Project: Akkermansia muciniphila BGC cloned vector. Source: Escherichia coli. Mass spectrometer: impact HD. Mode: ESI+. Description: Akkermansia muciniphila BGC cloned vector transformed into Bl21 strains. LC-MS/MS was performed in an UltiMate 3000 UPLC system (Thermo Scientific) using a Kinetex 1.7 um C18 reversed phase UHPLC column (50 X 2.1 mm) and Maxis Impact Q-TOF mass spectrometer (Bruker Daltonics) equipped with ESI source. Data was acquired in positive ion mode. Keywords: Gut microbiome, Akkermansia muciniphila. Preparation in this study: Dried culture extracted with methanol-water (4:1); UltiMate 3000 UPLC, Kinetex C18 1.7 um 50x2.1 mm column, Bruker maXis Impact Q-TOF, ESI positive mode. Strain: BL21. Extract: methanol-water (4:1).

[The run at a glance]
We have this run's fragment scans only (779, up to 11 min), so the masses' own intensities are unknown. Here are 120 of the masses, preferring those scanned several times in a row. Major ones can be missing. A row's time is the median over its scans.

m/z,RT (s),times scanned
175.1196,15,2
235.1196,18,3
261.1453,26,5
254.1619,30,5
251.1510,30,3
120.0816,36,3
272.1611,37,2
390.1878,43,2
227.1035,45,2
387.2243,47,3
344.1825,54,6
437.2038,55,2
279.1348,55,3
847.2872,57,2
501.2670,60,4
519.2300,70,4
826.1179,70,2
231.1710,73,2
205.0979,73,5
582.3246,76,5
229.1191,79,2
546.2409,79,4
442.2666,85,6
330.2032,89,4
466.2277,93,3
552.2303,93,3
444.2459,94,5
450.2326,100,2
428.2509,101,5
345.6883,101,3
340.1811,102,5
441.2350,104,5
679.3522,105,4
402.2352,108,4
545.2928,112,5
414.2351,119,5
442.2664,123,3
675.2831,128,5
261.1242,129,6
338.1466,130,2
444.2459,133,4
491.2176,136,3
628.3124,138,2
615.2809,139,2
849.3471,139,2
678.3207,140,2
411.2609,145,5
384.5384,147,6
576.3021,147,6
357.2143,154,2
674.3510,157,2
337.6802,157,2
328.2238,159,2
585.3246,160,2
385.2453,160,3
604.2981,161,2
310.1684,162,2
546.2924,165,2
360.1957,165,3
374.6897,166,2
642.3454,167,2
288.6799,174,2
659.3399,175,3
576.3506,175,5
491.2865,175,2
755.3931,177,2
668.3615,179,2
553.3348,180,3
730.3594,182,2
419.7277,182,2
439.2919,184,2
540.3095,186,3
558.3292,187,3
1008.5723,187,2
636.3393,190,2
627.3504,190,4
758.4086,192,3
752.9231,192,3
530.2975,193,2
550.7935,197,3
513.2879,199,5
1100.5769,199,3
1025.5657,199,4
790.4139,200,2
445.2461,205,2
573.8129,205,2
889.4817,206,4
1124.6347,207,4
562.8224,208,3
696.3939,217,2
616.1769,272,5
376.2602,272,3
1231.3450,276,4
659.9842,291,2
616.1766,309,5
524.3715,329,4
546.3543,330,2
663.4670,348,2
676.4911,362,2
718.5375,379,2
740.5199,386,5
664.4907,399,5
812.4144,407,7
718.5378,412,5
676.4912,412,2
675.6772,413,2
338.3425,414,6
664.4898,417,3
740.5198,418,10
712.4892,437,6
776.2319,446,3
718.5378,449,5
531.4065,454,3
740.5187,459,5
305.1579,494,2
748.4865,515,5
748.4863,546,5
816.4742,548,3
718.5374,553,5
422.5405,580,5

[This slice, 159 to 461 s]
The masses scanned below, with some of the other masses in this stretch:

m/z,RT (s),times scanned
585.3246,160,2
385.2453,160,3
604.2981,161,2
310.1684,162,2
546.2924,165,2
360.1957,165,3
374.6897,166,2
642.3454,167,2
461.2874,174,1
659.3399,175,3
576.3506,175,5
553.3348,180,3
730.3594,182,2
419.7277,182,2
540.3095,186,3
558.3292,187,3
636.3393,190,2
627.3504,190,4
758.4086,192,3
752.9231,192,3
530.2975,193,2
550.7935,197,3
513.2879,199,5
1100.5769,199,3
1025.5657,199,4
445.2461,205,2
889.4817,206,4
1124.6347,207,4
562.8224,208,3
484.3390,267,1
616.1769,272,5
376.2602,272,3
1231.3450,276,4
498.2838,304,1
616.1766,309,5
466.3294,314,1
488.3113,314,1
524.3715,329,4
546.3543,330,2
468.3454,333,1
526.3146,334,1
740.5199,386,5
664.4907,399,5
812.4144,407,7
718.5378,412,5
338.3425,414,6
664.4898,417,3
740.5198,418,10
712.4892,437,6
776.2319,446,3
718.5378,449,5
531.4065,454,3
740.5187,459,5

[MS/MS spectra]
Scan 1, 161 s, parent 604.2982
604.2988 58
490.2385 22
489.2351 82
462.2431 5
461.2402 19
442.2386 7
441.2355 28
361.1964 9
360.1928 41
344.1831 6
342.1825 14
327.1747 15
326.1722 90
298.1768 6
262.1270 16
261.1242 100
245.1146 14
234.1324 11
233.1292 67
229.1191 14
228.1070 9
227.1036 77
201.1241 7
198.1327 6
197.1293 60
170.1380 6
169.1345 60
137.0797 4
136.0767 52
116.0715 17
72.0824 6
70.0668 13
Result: Likely beta-casochemotide-1, CC(C)C(NC(=O)C1CCCN1C(=O)C(N)Cc1ccc(O)cc1)C(=O)NC(CCC(=O)O)C(=O)N1CCCC1C(=O)O or a close isomer (C29H41N5O9, [M+H]+). Confidence 0.74. Class: Polypeptides.
Fragment ions:
  116.0715 C5H10NO2+
  136.0767 C8H10NO+
  169.1345 C9H17N2O+
  197.1293 C10H17N2O2+
  201.1241 C9H17N2O3+
  227.1036 C10H15N2O4+
  229.1191 C10H17N2O4+
  233.1292 C13H17N2O2+
  245.1146 C10H17N2O5+
  261.1242 C14H17N2O3+
  298.1768 C14H24N3O4+
  326.1722 C15H24N3O5+
  342.1825 C19H24N3O3+
  344.1831 C15H26N3O6+
  360.1928 C19H26N3O4+
  441.2355 C20H33N4O7+
  461.2402 C23H33N4O6+
  489.2351 C24H33N4O7+
  604.2988 precursor

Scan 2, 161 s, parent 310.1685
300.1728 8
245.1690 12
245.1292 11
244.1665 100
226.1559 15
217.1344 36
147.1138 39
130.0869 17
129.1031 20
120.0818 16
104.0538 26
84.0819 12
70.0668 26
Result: By mass alone: 130.0869 C6H12NO2+, 129.1031 C6H13N2O+, 120.0818 C8H10N+, 84.0819 C5H10N+. Possible markers: 120.0818 (phenylalanine immonium).

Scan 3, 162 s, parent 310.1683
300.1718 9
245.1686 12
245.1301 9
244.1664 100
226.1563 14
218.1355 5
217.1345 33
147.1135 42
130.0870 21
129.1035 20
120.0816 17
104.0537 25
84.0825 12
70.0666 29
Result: By mass alone: 130.0870 C6H12NO2+, 129.1035 C6H13N2O+, 120.0816 C8H10N+. Possible markers: 120.0816 (phenylalanine immonium).

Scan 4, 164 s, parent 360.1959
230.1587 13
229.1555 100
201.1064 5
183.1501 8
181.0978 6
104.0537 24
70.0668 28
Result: Likely formula C16H29N3O4S ([M+H]+, ion C16H30N3O4S+). Confidence 0.88.
Fragment ions:
  104.0537 C4H10NS+
  181.0978 C9H13N2O2+
  183.1501 C10H19N2O+
  201.1064 C9H17N2OS+
  229.1555 C11H21N2O3+
Structure candidates for C16H29N3O4S [M+H]+, most likely first:
  Met-Pro-Leu, CSCCC(N)C(=O)N1CCCC1C(=O)NC(CC(C)C)C(=O)O, p=0.20
  Met-Pro-Ile, CCC(C)C(NC(=O)C1CCCN1C(=O)C(N)CCSC)C(=O)O, p=0.17
  other, p=0.63

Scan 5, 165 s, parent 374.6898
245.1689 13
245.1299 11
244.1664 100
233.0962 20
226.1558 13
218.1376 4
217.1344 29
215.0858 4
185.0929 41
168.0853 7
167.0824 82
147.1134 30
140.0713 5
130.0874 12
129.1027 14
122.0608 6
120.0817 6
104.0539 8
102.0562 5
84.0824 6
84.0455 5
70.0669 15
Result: By mass alone: 167.0824 C8H11N2O2+, 147.1134 C6H15N2O2+, 140.0713 C7H10NO2+, 130.0874 C6H12NO2+, 122.0608 C7H8NO+, 120.0817 C8H10N+, 102.0562 C4H8NO2+, 84.0455 C4H6NO+.

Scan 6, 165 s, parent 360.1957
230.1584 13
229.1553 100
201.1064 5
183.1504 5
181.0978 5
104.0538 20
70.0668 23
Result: Likely formula C16H29N3O4S ([M+H]+, ion C16H30N3O4S+). Confidence 0.88.
Fragment ions:
  104.0538 C4H10NS+
  181.0978 C9H13N2O2+
  183.1504 C10H19N2O+
  201.1064 C9H17N2OS+
  229.1553 C11H21N2O3+
Structure candidates for C16H29N3O4S [M+H]+, most likely first:
  Met-Pro-Leu, CSCCC(N)C(=O)N1CCCC1C(=O)NC(CC(C)C)C(=O)O, p=0.20
  Met-Pro-Ile, CCC(C)C(NC(=O)C1CCCN1C(=O)C(N)CCSC)C(=O)O, p=0.17
  other, p=0.63

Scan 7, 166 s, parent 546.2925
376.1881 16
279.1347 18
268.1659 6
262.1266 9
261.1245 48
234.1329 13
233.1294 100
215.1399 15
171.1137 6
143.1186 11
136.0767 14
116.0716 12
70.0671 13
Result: [M+H]+ of C27H39N5O7; a weak lead is CC(N)C(=O)NC(C(=O)N1CCCC1C(=O)NC(Cc1ccc(O)cc1)C(=O)N1CCCC1C(=O)O)C(C)C or something close to it. Confidence 0.62.
Fragment ions:
  116.0716 C5H10NO2+
  136.0767 C8H10NO+
  143.1186 C7H15N2O+
  171.1137 C8H15N2O2+
  215.1399 C10H19N2O3+
  233.1294 C13H17N2O2+
  261.1245 C14H17N2O3+
  268.1659 C13H22N3O3+
  279.1347 C14H19N2O4+
  376.1881 C19H26N3O5+

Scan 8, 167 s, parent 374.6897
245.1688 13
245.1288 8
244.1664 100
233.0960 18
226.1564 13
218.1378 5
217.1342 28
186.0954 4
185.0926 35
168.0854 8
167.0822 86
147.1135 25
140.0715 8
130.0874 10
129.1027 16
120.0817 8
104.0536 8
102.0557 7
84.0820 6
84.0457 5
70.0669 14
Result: By mass alone: 147.1135 C6H15N2O2+, 140.0715 C7H10NO2+, 130.0874 C6H12NO2+, 120.0817 C8H10N+, 102.0557 C4H8NO2+, 84.0820 C5H10N+.

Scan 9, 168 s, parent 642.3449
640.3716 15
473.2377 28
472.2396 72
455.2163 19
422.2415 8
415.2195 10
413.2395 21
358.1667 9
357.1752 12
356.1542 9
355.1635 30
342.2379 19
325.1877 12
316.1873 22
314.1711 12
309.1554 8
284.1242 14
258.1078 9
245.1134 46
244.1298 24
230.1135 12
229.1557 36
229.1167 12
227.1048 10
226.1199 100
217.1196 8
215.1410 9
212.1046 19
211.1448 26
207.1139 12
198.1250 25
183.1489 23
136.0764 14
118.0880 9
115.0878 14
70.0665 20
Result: Likely formula C28H47N7O10 ([M+H]+, ion C28H48N7O10+). A better scan would help confirm this. Confidence 0.88.
Fragment ions:
  115.0878 C5H11N2O+
  136.0764 C8H10NO+
  198.1250 C9H16N3O2+
  207.1139 C11H15N2O2+
  211.1448 C11H19N2O2+
  212.1046 C9H14N3O3+
  215.1410 C10H19N2O3+
  217.1196 C9H17N2O4+
  226.1199 C10H16N3O3+
  229.1557 C11H21N2O3+
  230.1135 C7H14N6O3+•
  244.1298 C10H18N3O4+
  309.1554 C13H25O8+
  342.2379 C12H32N5O6+
  355.1635 C15H23N4O6+
  356.1542 C9H22N7O8+
  357.1752 C10H25N6O8+
  358.1667 C20H24NO5+
  455.2163 C20H31N4O8+
  472.2396 C15H34N7O10+
  473.2377 C19H33N6O8+

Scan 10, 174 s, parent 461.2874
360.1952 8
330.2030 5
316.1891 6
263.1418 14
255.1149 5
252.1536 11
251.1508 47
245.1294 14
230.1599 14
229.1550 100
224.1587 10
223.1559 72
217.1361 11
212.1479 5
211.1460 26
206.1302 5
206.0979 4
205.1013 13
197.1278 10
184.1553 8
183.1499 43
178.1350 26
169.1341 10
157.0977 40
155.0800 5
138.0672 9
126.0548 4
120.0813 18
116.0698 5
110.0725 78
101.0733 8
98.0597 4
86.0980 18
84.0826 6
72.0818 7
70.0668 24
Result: By mass alone: 120.0813 C8H10N+, 72.0818 C4H10N+. Possible markers: 120.0813 (phenylalanine immonium).

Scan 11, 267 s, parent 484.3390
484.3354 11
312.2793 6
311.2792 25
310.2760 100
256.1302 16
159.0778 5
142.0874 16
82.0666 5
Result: Tentative formulas, best first: C25H46N3O6+, score 0.21. By mass alone: 142.0874 C7H12NO2+.

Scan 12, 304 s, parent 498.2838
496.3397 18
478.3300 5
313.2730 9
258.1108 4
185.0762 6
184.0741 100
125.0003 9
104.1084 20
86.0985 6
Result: Tentatively the lipid LPS 16:0 (C22H44NO9P, [M+H]+). Confidence 0.63.
Fragment ions:
  104.1084 C5H14NO+
  125.0003 C2H6O4P+
  184.0741 C5H15NO4P+
  258.1108 C8H21NO6P+

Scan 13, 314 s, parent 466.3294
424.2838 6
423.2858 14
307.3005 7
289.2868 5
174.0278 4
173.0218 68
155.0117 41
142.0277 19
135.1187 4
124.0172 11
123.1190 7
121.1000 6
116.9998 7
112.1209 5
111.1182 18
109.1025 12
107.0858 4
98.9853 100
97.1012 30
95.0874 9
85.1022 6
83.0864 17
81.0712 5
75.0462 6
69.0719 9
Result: Likely formula C23H48NO6P ([M+H]+, ion C23H49NO6P+). Confidence 0.99.
Fragment ions:
  81.0712 C6H9+
  83.0864 C6H11+
  85.1022 C6H13+
  97.1012 C7H13+
  98.9853 H4O4P+
  107.0858 C8H11+
  109.1025 C8H13+
  111.1182 C8H15+
  124.0172 C2H7NO3P+
  142.0277 C2H9NO4P+
  155.0117 C3H8O5P+
  173.0218 C3H10O6P+
  307.3005 C21H39O+
  424.2838 C20H43NO6P+ (C3H6 lost)

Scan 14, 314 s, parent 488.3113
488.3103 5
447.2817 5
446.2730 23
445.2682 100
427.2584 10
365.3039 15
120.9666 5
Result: Comes out with scan 13, and together they fit one molecule, C23H48NO6P, as [M+H]+ there and [M+Na]+ here. That would make the ion C23H48NNaO6P+.

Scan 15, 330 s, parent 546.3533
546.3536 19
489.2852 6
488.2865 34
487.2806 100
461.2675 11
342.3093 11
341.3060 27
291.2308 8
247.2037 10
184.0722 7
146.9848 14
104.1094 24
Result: Tentatively the lipid LPC 18:0 (C26H54NO7P, [M+Na]+). Confidence 0.53.
Fragment ions:
  146.9848 C4H4O4P+
  247.2037 C15H28NaO+
  291.2308 C17H32NaO2+
  341.3060 C21H41O3+
  461.2675 C21H43NaO7P+ (C5H11N lost)
  487.2806 C23H45NaO7P+ (C3H9N lost)
  546.3536 precursor

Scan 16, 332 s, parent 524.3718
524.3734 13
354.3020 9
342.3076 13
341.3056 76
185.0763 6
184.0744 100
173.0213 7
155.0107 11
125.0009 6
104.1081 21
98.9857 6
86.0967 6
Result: Elutes with scan 15, and the two masses fit one molecule, C26H54NO7P, as [M+Na]+ there and [M+H]+ here. Lipid: LPC 18:0 (C26H54NO7P, [M+H]+).
Fragment ions:
  86.0967 C5H12N+
  98.9857 H4O4P+
  104.1081 C5H14NO+
  125.0009 C2H6O4P+
  155.0107 C3H8O5P+
  173.0213 C3H10O6P+
  184.0744 C5H15NO4P+
  341.3056 C21H41O3+
  354.3020 C21H40NO3+
  524.3734 precursor

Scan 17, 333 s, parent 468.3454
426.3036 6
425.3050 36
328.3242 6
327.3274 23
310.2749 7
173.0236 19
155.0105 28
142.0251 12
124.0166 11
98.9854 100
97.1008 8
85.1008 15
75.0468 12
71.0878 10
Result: Tentatively the lipid LPE O-18:0 (C23H50NO6P, [M+H]+). Confidence 0.51.
Fragment ions:
  85.1008 C6H13+
  97.1008 C7H13+
  98.9854 H4O4P+
  124.0166 C2H7NO3P+
  155.0105 C3H8O5P+
  327.3274 C21H43O2+
  328.3242 C20H42NO2+
  425.3050 C21H46O6P+ (C2H5N lost)

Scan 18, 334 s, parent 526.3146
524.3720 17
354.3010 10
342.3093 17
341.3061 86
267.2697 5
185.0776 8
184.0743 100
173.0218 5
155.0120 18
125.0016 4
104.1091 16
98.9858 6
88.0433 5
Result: Tentatively the lipid LPS 18:0 (C24H48NO9P, [M+H]+). Confidence 0.58.
Fragment ions:
  155.0120 C3H8O5P+
  173.0218 C3H10O6P+
  184.0743 C5H15NO4P+
  267.2697 C18H35O+
  341.3061 C21H41O3+
  354.3010 C21H40NO3+

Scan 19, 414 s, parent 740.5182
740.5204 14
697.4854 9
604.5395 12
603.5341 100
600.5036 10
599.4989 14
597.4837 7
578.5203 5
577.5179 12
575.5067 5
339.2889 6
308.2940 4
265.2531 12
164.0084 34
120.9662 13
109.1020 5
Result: Probably PE 34:1, C39H76NO8P, as [M+Na]+. Another ion of the same compound would help confirm this. Confidence 0.86.
Fragment ions:
  109.1020 C8H13+
  164.0084 C2H8NNaO4P+
  265.2531 C18H33O+
  308.2940 C18H39NNaO+
  339.2889 C19H40NaO3+
  577.5179 C35H70NaO4+
  600.5036 C38H66NO4+
  603.5341 C37H72NaO4+
  740.5204 precursor

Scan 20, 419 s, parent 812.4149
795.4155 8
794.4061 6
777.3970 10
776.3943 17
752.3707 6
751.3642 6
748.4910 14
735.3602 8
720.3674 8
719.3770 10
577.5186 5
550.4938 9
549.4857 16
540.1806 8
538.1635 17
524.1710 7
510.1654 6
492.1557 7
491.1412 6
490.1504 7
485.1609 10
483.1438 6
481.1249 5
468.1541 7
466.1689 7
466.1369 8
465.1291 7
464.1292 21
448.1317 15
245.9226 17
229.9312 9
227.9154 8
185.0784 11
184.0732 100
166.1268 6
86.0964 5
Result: Losses from the precursor: 2 H2O to 776.3943. By mass alone: 86.0964 C5H12N+.

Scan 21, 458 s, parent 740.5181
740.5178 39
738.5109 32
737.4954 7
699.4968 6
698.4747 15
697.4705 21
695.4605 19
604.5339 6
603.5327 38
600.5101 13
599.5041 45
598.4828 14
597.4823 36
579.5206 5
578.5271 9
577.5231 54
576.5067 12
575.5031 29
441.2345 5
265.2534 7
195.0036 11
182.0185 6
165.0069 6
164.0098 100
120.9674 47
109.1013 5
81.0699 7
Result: Probably PE 34:1, C39H76NO8P, as [M+Na]+. Another ion of the same compound would help confirm this. Confidence 0.79.
Fragment ions:
  81.0699 C6H9+
  109.1013 C8H13+
  164.0098 C2H8NNaO4P+
  195.0036 C3H9NaO6P+
  265.2534 C18H33O+
  575.5031 C35H68NaO4+
  577.5231 C37H69O4+
  599.5041 C37H68NaO4+
  698.4747 C36H70NNaO8P+ (C3H6 lost)

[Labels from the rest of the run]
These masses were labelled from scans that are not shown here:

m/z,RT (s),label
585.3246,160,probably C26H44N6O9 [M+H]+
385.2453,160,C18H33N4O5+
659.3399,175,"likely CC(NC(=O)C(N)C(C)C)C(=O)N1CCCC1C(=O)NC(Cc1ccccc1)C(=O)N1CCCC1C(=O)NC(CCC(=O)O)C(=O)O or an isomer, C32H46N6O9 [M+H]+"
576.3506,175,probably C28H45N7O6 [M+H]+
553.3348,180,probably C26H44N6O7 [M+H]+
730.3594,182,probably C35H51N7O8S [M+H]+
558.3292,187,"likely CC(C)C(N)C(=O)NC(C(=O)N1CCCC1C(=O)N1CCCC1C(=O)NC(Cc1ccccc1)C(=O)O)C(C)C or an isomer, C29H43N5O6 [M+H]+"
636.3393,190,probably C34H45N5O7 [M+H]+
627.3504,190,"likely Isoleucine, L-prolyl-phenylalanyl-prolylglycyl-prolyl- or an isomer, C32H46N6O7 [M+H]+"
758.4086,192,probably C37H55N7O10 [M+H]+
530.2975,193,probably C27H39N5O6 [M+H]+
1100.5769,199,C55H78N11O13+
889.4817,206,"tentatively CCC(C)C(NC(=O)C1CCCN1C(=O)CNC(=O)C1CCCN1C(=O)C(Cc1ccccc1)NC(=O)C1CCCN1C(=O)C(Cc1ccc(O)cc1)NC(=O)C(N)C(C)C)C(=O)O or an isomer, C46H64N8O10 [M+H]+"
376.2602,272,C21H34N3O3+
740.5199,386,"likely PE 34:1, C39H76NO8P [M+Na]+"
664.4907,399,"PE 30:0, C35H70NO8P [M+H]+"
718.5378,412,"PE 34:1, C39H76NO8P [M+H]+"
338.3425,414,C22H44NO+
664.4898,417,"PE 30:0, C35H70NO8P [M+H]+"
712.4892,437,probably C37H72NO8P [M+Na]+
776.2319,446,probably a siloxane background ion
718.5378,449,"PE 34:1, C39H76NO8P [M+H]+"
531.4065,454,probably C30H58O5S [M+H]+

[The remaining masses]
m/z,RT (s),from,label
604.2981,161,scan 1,"likely beta-casochemotide-1 or an isomer, C29H41N5O9 [M+H]+"
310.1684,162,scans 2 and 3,no label
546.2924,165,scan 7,"tentatively CC(N)C(=O)NC(C(=O)N1CCCC1C(=O)NC(Cc1ccc(O)cc1)C(=O)N1CCCC1C(=O)O)C(C)C or an isomer, C27H39N5O7 [M+H]+"
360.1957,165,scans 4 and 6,probably C16H29N3O4S [M+H]+
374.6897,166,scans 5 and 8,no label
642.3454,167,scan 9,probably C28H47N7O10 [M+H]+
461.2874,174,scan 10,no label
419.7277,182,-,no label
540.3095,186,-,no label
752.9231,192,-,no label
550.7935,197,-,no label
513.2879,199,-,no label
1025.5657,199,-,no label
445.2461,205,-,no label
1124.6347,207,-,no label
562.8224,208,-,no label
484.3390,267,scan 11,no label
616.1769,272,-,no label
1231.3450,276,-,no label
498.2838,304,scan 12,"tentatively LPS 16:0, C22H44NO9P [M+H]+"
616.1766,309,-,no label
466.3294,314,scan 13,probably C23H48NO6P [M+H]+
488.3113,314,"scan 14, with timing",probably [M+Na]+ of the molecule that gives 466.3294 (C23H48NO6P)
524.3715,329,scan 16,"LPC 18:0, C26H54NO7P [M+H]+"
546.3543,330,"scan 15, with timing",probably [M+Na]+ of the molecule that gives 524.3715 (LPC 18:0)
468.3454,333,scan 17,"tentatively LPE O-18:0, C23H50NO6P [M+H]+"
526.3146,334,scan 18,"tentatively LPS 18:0, C24H48NO9P [M+H]+"
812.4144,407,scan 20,no label
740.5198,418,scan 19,"likely PE 34:1, C39H76NO8P [M+Na]+"
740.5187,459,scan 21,"likely PE 34:1, C39H76NO8P [M+Na]+"

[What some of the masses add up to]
- At 314 s, 2 masses probably come from one molecule, C23H48NO6P: 466.3294 [M+H]+ and 488.3113 [M+Na]+.
- At 329 s, 2 masses probably come from one molecule, LPC 18:0 (C26H54NO7P): 524.3715 [M+H]+ and 546.3543 [M+Na]+.